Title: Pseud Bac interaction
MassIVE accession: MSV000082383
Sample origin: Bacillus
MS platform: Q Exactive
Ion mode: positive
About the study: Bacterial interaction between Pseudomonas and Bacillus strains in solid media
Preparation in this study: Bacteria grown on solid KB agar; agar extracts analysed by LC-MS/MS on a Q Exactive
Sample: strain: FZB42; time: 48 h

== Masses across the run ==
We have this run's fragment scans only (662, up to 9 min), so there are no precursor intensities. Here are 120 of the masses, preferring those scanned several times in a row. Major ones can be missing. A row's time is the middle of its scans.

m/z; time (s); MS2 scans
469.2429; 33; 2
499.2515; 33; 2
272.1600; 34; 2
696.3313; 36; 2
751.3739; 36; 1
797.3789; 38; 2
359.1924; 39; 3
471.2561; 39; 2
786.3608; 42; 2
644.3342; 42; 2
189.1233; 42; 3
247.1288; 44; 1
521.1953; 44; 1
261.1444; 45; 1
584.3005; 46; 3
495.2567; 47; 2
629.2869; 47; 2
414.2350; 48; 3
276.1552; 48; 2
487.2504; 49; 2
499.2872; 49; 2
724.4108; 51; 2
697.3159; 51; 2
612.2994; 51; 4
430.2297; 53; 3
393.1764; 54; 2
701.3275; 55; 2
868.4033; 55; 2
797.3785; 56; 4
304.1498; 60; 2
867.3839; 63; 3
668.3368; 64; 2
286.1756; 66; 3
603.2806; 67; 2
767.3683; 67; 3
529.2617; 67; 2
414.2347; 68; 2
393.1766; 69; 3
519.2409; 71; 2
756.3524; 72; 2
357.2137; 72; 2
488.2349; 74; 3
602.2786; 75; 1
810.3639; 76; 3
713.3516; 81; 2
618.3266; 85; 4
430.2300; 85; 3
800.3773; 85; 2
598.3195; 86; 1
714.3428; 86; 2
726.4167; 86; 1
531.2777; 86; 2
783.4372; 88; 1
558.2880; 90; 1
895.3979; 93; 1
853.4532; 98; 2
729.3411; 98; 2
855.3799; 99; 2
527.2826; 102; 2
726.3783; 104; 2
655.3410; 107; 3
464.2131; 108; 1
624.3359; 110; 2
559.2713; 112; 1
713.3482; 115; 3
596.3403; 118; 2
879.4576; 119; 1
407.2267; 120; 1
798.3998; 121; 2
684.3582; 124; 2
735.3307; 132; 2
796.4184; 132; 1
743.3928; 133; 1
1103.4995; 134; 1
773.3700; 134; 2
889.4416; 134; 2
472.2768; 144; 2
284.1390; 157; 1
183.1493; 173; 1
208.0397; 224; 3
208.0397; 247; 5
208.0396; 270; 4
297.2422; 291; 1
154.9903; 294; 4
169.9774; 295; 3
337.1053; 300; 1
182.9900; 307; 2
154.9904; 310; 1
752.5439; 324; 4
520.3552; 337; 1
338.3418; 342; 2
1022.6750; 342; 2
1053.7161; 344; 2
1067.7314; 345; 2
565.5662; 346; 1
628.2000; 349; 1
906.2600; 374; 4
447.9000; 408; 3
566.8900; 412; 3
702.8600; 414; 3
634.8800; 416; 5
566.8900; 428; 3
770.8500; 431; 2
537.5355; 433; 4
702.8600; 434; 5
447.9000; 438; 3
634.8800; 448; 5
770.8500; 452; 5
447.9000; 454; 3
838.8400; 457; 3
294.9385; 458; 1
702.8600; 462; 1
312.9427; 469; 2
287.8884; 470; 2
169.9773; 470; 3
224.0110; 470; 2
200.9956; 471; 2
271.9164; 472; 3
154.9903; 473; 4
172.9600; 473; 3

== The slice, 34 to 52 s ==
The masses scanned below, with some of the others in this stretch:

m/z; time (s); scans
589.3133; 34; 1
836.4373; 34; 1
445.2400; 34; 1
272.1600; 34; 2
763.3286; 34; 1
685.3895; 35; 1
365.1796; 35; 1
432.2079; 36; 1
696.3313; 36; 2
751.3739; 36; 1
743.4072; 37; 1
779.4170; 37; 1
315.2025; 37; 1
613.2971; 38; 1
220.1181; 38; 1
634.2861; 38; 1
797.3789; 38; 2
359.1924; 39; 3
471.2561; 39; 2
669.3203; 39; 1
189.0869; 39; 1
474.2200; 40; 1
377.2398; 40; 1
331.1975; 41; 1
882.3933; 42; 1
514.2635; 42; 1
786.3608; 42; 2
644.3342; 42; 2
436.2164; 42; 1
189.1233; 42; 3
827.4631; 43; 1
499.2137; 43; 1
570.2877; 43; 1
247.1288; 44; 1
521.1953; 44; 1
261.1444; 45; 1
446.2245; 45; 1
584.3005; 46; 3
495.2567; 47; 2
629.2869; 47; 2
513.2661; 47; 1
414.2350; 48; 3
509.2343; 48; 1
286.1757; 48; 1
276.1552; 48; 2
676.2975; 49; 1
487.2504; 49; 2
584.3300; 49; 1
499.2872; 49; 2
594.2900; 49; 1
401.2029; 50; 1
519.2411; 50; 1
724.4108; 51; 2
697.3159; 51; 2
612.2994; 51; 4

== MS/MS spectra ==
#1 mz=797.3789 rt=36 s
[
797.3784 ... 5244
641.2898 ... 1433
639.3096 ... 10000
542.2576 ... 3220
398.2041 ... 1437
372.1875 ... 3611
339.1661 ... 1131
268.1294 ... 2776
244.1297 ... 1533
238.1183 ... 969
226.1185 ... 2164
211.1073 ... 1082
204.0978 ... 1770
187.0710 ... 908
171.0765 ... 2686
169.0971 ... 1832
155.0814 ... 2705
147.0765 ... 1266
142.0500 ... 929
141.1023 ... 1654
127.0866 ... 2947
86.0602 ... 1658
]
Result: Likely formula C33H52N10O13 ([M+H]+, ion C33H53N10O13+).

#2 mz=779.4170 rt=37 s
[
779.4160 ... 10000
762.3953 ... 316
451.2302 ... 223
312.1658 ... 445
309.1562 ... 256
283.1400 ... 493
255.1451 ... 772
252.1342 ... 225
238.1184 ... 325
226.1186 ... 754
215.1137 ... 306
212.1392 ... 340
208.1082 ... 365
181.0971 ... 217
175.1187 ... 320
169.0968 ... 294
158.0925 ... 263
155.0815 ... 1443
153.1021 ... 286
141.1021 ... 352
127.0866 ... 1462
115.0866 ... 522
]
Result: Best ion formula, uncertain: C33H55N12O10+.
Possible structures for C33H54N12O10 [M+H]+ (probability): CC(NC(=O)C1CCCN1C(=O)CN)C(=O)NCC(=O)N1CCCC1C(=O)NC(C)C(=O)NCC(=O)N1CCCC1C(=O)NC(CCCN=C(N)N)C(=O)O (in silico): 10%; none of these: 90%

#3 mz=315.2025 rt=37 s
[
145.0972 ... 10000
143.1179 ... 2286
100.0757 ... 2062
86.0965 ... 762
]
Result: Likely formula C14H26N4O4 ([M+H]+, ion C14H27N4O4+).

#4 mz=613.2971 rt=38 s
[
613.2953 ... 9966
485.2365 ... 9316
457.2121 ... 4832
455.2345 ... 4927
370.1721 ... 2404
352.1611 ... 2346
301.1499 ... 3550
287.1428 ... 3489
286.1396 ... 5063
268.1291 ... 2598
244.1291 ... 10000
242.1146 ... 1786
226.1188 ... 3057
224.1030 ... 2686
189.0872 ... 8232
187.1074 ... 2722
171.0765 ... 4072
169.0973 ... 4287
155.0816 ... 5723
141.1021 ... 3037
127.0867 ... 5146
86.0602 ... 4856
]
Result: Peaks explained: 244.1291 C10H18N3O4+, 189.0872 C7H13N2O4+. Likely formula C25H40N8O10 ([M+H]+, ion C25H41N8O10+).

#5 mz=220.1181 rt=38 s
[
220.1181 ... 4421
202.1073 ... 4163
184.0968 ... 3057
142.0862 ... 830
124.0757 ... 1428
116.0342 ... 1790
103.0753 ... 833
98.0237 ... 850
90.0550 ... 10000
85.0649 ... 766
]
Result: pantothenic acid, C9H17NO5, [M+H]+, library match (level 2). SMILES CC(C)(CO)C(O)C(=O)NCCC(=O)O

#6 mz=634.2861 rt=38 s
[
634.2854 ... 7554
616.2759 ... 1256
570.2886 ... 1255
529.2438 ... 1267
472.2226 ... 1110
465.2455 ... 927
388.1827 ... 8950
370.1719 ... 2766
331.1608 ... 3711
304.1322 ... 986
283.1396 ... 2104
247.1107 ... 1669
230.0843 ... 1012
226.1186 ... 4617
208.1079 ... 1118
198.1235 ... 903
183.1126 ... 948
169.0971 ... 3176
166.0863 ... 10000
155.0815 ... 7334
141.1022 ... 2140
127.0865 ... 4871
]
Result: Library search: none. No formula scored well. Mass differences fit H2O to 616.2759. Fragments with one fitting formula: 169.0971 C8H13N2O2+, 141.1022 C7H13N2O+.

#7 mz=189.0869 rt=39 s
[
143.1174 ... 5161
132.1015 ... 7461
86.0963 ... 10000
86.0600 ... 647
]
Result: Likely formula C7H12N2O4 ([M+H]+, ion C7H13N2O4+). Much of the strong signal is not assigned to this ion.

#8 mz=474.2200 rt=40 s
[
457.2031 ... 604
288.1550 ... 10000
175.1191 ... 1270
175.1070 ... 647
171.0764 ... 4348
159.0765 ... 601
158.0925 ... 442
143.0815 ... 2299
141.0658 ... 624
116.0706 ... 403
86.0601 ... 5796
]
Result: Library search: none. Formula candidates: C19H32N5O9+, score 0.16. Fragments with one fitting formula: 171.0764 C7H11N2O3+, 159.0765 C6H11N2O3+, 143.0815 C6H11N2O2+, 141.0658 C6H9N2O2+, 86.0601 C4H8NO+.

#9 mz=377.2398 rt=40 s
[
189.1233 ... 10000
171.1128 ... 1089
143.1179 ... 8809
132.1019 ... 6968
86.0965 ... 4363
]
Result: Fragments: 189.1233 C8H17N2O3+, 143.1179 C7H15N2O+. Ion formula C16H33N4O6+; adduct and structure open.

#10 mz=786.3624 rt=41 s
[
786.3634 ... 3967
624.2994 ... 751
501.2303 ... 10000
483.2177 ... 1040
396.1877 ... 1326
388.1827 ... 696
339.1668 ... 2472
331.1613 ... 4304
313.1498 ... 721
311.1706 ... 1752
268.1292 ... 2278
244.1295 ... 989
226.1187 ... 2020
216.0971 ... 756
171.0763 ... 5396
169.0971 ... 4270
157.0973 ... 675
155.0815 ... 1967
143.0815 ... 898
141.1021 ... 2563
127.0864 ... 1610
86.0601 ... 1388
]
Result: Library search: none. No formula scored well. Fragments with one fitting formula: 171.0763 C7H11N2O3+, 169.0971 C8H13N2O2+, 143.0815 C6H11N2O2+, 141.1021 C7H13N2O+, 86.0601 C4H8NO+.

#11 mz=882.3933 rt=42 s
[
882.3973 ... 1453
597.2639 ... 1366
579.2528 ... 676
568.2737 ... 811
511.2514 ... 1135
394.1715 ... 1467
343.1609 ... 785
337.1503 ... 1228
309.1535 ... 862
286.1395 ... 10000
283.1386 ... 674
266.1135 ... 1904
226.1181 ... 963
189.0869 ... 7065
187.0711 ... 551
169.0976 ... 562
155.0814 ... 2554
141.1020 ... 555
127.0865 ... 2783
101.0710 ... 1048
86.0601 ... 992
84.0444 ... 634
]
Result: Assigned ions: 286.1395 C12H20N3O5+, 189.0869 C7H13N2O4+. Best ion formula, uncertain: C36H56N11O15+.

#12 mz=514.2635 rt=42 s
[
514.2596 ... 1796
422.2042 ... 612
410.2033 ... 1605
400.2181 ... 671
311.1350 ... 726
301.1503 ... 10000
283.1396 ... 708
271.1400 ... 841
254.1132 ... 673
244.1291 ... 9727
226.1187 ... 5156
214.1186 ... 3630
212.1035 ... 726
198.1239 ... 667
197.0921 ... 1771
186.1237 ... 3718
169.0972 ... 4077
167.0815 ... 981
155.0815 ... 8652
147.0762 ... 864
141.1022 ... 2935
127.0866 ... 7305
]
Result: Fragment formulas: 301.1503 C12H21N4O5+, 244.1291 C10H18N3O4+, 226.1187 C10H16N3O3+. Likely formula C21H35N7O8 ([M+H]+, ion C21H36N7O8+). Likely class: Polypeptides.

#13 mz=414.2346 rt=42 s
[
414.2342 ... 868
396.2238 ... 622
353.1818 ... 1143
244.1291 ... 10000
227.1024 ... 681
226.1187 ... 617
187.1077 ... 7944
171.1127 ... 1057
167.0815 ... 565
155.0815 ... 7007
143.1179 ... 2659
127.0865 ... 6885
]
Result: Likely CC(N)C(=O)NC(C(=O)NCC(=O)N1CCCC1C(=O)NC(C)C(=O)O)C(C)C or a close isomer (C18H31N5O6, [M+H]+).

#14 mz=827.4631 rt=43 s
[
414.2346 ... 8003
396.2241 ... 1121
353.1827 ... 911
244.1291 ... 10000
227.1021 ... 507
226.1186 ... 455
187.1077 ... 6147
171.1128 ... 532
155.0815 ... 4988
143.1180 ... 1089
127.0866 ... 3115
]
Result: Comes out with scan 13, and together they fit one molecule, C18H31N5O6, as [M+H]+ there and [2M+H]+ here. The ion is then C36H63N10O12+.

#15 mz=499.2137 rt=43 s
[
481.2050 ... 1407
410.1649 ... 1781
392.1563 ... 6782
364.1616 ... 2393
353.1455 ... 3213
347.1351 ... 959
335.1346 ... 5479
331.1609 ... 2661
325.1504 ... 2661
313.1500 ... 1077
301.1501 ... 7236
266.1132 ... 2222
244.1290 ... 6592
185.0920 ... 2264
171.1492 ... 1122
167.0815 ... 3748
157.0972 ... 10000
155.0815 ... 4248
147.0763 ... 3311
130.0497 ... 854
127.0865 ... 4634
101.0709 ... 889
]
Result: Likely formula C20H30N6O9 ([M+H]+, ion C20H31N6O9+).
Possible structures for C20H30N6O9 [M+H]+ (probability): CC(NC(=O)CNC(=O)C(CO)NC(=O)C1CCCN1C(=O)CNC(=O)C1CCC(=O)N1)C(=O)O (in silico): 15%; none of these: 85%

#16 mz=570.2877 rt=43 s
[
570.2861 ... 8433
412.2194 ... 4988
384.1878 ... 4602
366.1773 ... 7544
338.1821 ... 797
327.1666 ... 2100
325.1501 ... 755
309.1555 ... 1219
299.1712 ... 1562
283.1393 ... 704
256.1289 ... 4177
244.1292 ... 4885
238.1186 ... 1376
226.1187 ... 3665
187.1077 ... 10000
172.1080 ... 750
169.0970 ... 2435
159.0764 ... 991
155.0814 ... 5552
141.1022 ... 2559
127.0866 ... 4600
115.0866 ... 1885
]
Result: Assigned ions: 412.2194 C18H30N5O6+, 384.1878 C16H26N5O6+, 256.1289 C11H18N3O4+, 244.1292 C10H18N3O4+, 226.1187 C10H16N3O3+, 187.1077 C8H15N2O3+. Likely formula C24H39N7O9 ([M+H]+, ion C24H40N7O9+).

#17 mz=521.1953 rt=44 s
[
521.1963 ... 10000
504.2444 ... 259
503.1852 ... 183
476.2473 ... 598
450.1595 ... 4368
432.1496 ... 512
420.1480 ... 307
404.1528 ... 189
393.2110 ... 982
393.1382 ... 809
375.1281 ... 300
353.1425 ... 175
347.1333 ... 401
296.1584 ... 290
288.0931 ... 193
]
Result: Appears at about the same time as scan 15, and together they fit one molecule, C20H30N6O9, as [M+H]+ there and [M+Na]+ here. So this ion is probably C20H30N6NaO9+.

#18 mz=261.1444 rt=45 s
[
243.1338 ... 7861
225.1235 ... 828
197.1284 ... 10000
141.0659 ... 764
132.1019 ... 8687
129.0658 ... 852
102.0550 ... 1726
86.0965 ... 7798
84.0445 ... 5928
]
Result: Likely formula C11H20N2O5 ([M+H]+, ion C11H21N2O5+). Likely class: Carboxylic acids and derivatives.
Possible structures for C11H20N2O5 [M+H]+ (probability): Glu-Leu, CC(C)CC(NC(=O)C(N)CCC(=O)O)C(=O)O: 50%; glutamylisoleucine, CCC(C)C(NC(=O)C(N)CCC(=O)O)C(=O)O: 4%; none of these: 46%

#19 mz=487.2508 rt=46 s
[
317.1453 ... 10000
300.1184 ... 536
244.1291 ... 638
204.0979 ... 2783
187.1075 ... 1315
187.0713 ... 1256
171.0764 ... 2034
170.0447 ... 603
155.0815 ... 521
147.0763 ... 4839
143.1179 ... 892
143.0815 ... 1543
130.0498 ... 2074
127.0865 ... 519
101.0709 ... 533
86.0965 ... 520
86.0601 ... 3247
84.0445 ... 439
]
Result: Likely formula C20H34N6O8 ([M+H]+, ion C20H35N6O8+). A better scan would help confirm this.

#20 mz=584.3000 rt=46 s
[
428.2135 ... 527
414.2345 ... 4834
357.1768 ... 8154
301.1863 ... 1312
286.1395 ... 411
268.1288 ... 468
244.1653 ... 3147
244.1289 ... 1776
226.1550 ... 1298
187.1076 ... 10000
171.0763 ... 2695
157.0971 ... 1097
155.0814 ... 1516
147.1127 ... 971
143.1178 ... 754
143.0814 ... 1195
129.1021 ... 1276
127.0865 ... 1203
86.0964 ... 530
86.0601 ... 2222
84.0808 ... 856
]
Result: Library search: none. Formula candidates: C28H46N3O8S+, score 0.10. Fragments with one fitting formula: 171.0763 C7H11N2O3+, 157.0971 C7H13N2O2+, 143.0814 C6H11N2O2+, 129.1021 C6H13N2O+, 86.0601 C4H8NO+.

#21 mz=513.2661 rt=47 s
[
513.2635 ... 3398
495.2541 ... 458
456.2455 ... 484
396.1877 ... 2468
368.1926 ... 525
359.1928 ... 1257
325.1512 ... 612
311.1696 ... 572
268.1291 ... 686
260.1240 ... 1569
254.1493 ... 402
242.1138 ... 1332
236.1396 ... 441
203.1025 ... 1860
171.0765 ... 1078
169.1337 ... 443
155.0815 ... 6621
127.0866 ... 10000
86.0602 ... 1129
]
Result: [M+H]+ of C22H36N6O8; a weak lead is CC(C)C(NC(=O)C1CCCN1C(=O)CN)C(=O)NCC(=O)N1CCCC1C(=O)NC(CO)C(=O)O or something close to it.

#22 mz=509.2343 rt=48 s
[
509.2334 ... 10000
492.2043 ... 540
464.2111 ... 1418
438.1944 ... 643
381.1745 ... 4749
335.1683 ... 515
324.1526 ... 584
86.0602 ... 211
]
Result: Comes out with scan 19, and together they fit one molecule, C20H34N6O8, as [M+H]+ there and [M+Na]+ here. The ion is then C20H34N6NaO8+.

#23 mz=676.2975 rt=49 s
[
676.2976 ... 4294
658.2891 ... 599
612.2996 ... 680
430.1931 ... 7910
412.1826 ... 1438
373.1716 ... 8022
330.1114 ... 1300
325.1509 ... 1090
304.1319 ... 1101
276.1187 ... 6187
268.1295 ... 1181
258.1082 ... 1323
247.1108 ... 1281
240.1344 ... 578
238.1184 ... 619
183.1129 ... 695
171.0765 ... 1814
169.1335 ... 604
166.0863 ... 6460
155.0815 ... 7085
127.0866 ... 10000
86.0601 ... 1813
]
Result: Likely formula C27H45N7O11S ([M+H]+, ion C27H46N7O11S+). Likely class: Polypeptides.

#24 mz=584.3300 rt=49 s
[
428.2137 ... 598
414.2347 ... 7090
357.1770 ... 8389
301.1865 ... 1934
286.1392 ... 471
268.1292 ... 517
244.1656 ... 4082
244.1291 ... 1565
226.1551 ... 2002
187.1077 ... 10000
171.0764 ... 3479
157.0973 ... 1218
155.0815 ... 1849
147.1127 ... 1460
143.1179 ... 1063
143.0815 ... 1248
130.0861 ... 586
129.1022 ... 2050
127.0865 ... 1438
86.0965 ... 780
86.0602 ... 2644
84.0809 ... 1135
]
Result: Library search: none. Formula candidates: C27H46N5O9+, score 0.17. Fragments with one fitting formula: 171.0764 C7H11N2O3+, 147.1127 C6H15N2O2+, 143.0815 C6H11N2O2+, 129.1022 C6H13N2O+, 86.0602 C4H8NO+.

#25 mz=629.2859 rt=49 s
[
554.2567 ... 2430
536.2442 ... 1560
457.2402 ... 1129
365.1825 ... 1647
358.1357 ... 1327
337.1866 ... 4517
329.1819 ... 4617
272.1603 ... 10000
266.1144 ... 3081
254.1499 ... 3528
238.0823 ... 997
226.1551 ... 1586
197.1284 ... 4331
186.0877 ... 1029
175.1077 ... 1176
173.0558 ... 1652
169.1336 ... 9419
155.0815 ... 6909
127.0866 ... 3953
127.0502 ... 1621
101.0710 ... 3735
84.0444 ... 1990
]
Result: Likely formula C25H40N8O11 ([M+H]+, ion C25H41N8O11+).
Possible structures for C25H40N8O11 [M+H]+ (probability): CC(C)C(NC(=O)C1CCCN1C(=O)CNC(=O)C(CCC(N)=O)NC(=O)C(CC(=O)O)NC(=O)CN)C(=O)NCC(=O)O (in silico): 17%; none of these: 83%

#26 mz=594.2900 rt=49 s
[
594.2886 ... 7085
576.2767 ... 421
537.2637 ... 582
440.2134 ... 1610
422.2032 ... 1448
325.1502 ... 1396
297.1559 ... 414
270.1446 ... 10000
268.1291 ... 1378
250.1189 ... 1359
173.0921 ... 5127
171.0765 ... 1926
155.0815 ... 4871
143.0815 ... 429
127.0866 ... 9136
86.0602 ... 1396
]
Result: [M+H]+ of C26H39N7O9; a weak lead is NCC(=O)N1CCCC1C(=O)N1CC(O)CC1C(=O)NCC(=O)N1CCCC1C(=O)N1CC(O)CC1C(=O)NCC=O or something close to it.

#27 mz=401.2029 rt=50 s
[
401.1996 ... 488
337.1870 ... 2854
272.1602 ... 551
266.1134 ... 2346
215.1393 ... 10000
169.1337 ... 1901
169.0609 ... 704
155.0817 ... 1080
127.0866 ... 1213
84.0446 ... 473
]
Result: Likely formula C17H28N4O7 ([M+H]+, ion C17H29N4O7+).
Possible structures for C17H28N4O7 [M+H]+ (probability): CC(C)C(NC(=O)C1CCCN1C(=O)CNC(=O)C(N)CCC(=O)O)C(=O)O (in silico): 22%; none of these: 78%

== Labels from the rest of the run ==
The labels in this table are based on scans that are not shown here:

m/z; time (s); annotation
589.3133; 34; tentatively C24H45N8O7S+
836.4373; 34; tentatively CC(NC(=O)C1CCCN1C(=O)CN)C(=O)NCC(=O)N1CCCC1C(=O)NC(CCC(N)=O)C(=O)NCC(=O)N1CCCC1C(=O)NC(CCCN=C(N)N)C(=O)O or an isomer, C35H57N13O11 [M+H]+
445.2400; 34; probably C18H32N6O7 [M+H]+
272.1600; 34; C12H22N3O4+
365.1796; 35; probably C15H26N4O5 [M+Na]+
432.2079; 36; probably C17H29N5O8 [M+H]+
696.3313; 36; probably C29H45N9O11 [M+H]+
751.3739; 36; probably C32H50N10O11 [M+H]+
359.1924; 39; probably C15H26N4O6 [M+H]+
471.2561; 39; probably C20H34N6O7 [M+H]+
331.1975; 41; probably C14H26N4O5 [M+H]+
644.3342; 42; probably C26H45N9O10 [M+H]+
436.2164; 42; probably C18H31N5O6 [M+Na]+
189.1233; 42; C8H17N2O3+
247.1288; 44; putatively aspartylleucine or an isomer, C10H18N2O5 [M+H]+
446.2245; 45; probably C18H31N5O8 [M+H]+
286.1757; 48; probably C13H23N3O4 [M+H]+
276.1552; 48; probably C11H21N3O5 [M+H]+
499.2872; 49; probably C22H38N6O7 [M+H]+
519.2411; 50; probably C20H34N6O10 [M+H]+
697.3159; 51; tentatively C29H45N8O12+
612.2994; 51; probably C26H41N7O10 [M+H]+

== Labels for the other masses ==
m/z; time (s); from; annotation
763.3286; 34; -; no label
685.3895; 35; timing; probably [2M+H]+ of the molecule that gives 365.1796 (C15H26N4O5)
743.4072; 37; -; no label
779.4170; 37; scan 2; tentatively C33H55N12O10+
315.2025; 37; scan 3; probably C14H26N4O4 [M+H]+
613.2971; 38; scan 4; probably C25H40N8O10 [M+H]+
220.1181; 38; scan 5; putatively pantothenic acid, C9H17NO5 [M+H]+
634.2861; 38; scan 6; no label
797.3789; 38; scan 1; probably C33H52N10O13 [M+H]+
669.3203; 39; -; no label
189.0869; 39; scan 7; probably C7H12N2O4 [M+H]+ (the spectrum may be mixed)
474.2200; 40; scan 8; no label
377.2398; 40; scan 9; C16H33N4O6+
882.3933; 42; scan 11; tentatively C36H56N11O15+
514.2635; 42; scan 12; probably C21H35N7O8 [M+H]+
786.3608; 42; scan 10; no label
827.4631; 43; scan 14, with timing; probably [2M+H]+ of the molecule that gives 414.2350 (C18H31N5O6)
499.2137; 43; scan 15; probably C20H30N6O9 [M+H]+
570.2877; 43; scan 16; probably C24H39N7O9 [M+H]+
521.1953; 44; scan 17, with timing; probably [M+Na]+ of the molecule that gives 499.2137 (C20H30N6O9)
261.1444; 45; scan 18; probably C11H20N2O5 [M+H]+
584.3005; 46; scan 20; no label
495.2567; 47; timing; probably [M+H-H2O]+ of the molecule that gives 513.2661 (C22H36N6O8)
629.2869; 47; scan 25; probably C25H40N8O11 [M+H]+
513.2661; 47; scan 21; tentatively CC(C)C(NC(=O)C1CCCN1C(=O)CN)C(=O)NCC(=O)N1CCCC1C(=O)NC(CO)C(=O)O or an isomer, C22H36N6O8 [M+H]+
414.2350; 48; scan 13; likely CC(N)C(=O)NC(C(=O)NCC(=O)N1CCCC1C(=O)NC(C)C(=O)O)C(C)C or an isomer, C18H31N5O6 [M+H]+
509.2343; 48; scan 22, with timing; probably [M+Na]+ of the molecule that gives 487.2504 (C20H34N6O8)
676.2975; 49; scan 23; probably C27H45N7O11S [M+H]+
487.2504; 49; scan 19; probably C20H34N6O8 [M+H]+
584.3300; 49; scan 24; no label
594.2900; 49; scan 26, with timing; tentatively NCC(=O)N1CCCC1C(=O)N1CC(O)CC1C(=O)NCC(=O)N1CCCC1C(=O)N1CC(O)CC1C(=O)NCC=O or an isomer, C26H39N7O9 [M+H]+, though it may just be [M+H-H2O]+ of the molecule that gives 612.2994 (C26H41N7O10)
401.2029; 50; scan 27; probably C17H28N4O7 [M+H]+
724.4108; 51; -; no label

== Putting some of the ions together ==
- At 35 s, 2 masses probably come from one molecule, C15H26N4O5: 365.1796 [M+Na]+ and 685.3895 [2M+H]+.
- At 43 s, 2 masses probably come from one molecule, C20H30N6O9: 499.2137 [M+H]+ and 521.1953 [M+Na]+.
- At 47 s, 2 masses probably come from one molecule, tentatively CC(C)C(NC(=O)C1CCCN1C(=O)CN)C(=O)NCC(=O)N1CCCC1C(=O)NC(CO)C(=O)O or an isomer (C22H36N6O8): 513.2661 [M+H]+ and 495.2567 [M+H-H2O]+.
- At 48 s, 2 masses probably come from one molecule, likely CC(N)C(=O)NC(C(=O)NCC(=O)N1CCCC1C(=O)NC(C)C(=O)O)C(C)C or an isomer (C18H31N5O6): 414.2350 [M+H]+ and 827.4631 [2M+H]+.
- At 49 s, 2 masses probably come from one molecule, C20H34N6O8: 487.2504 [M+H]+ and 509.2343 [M+Na]+.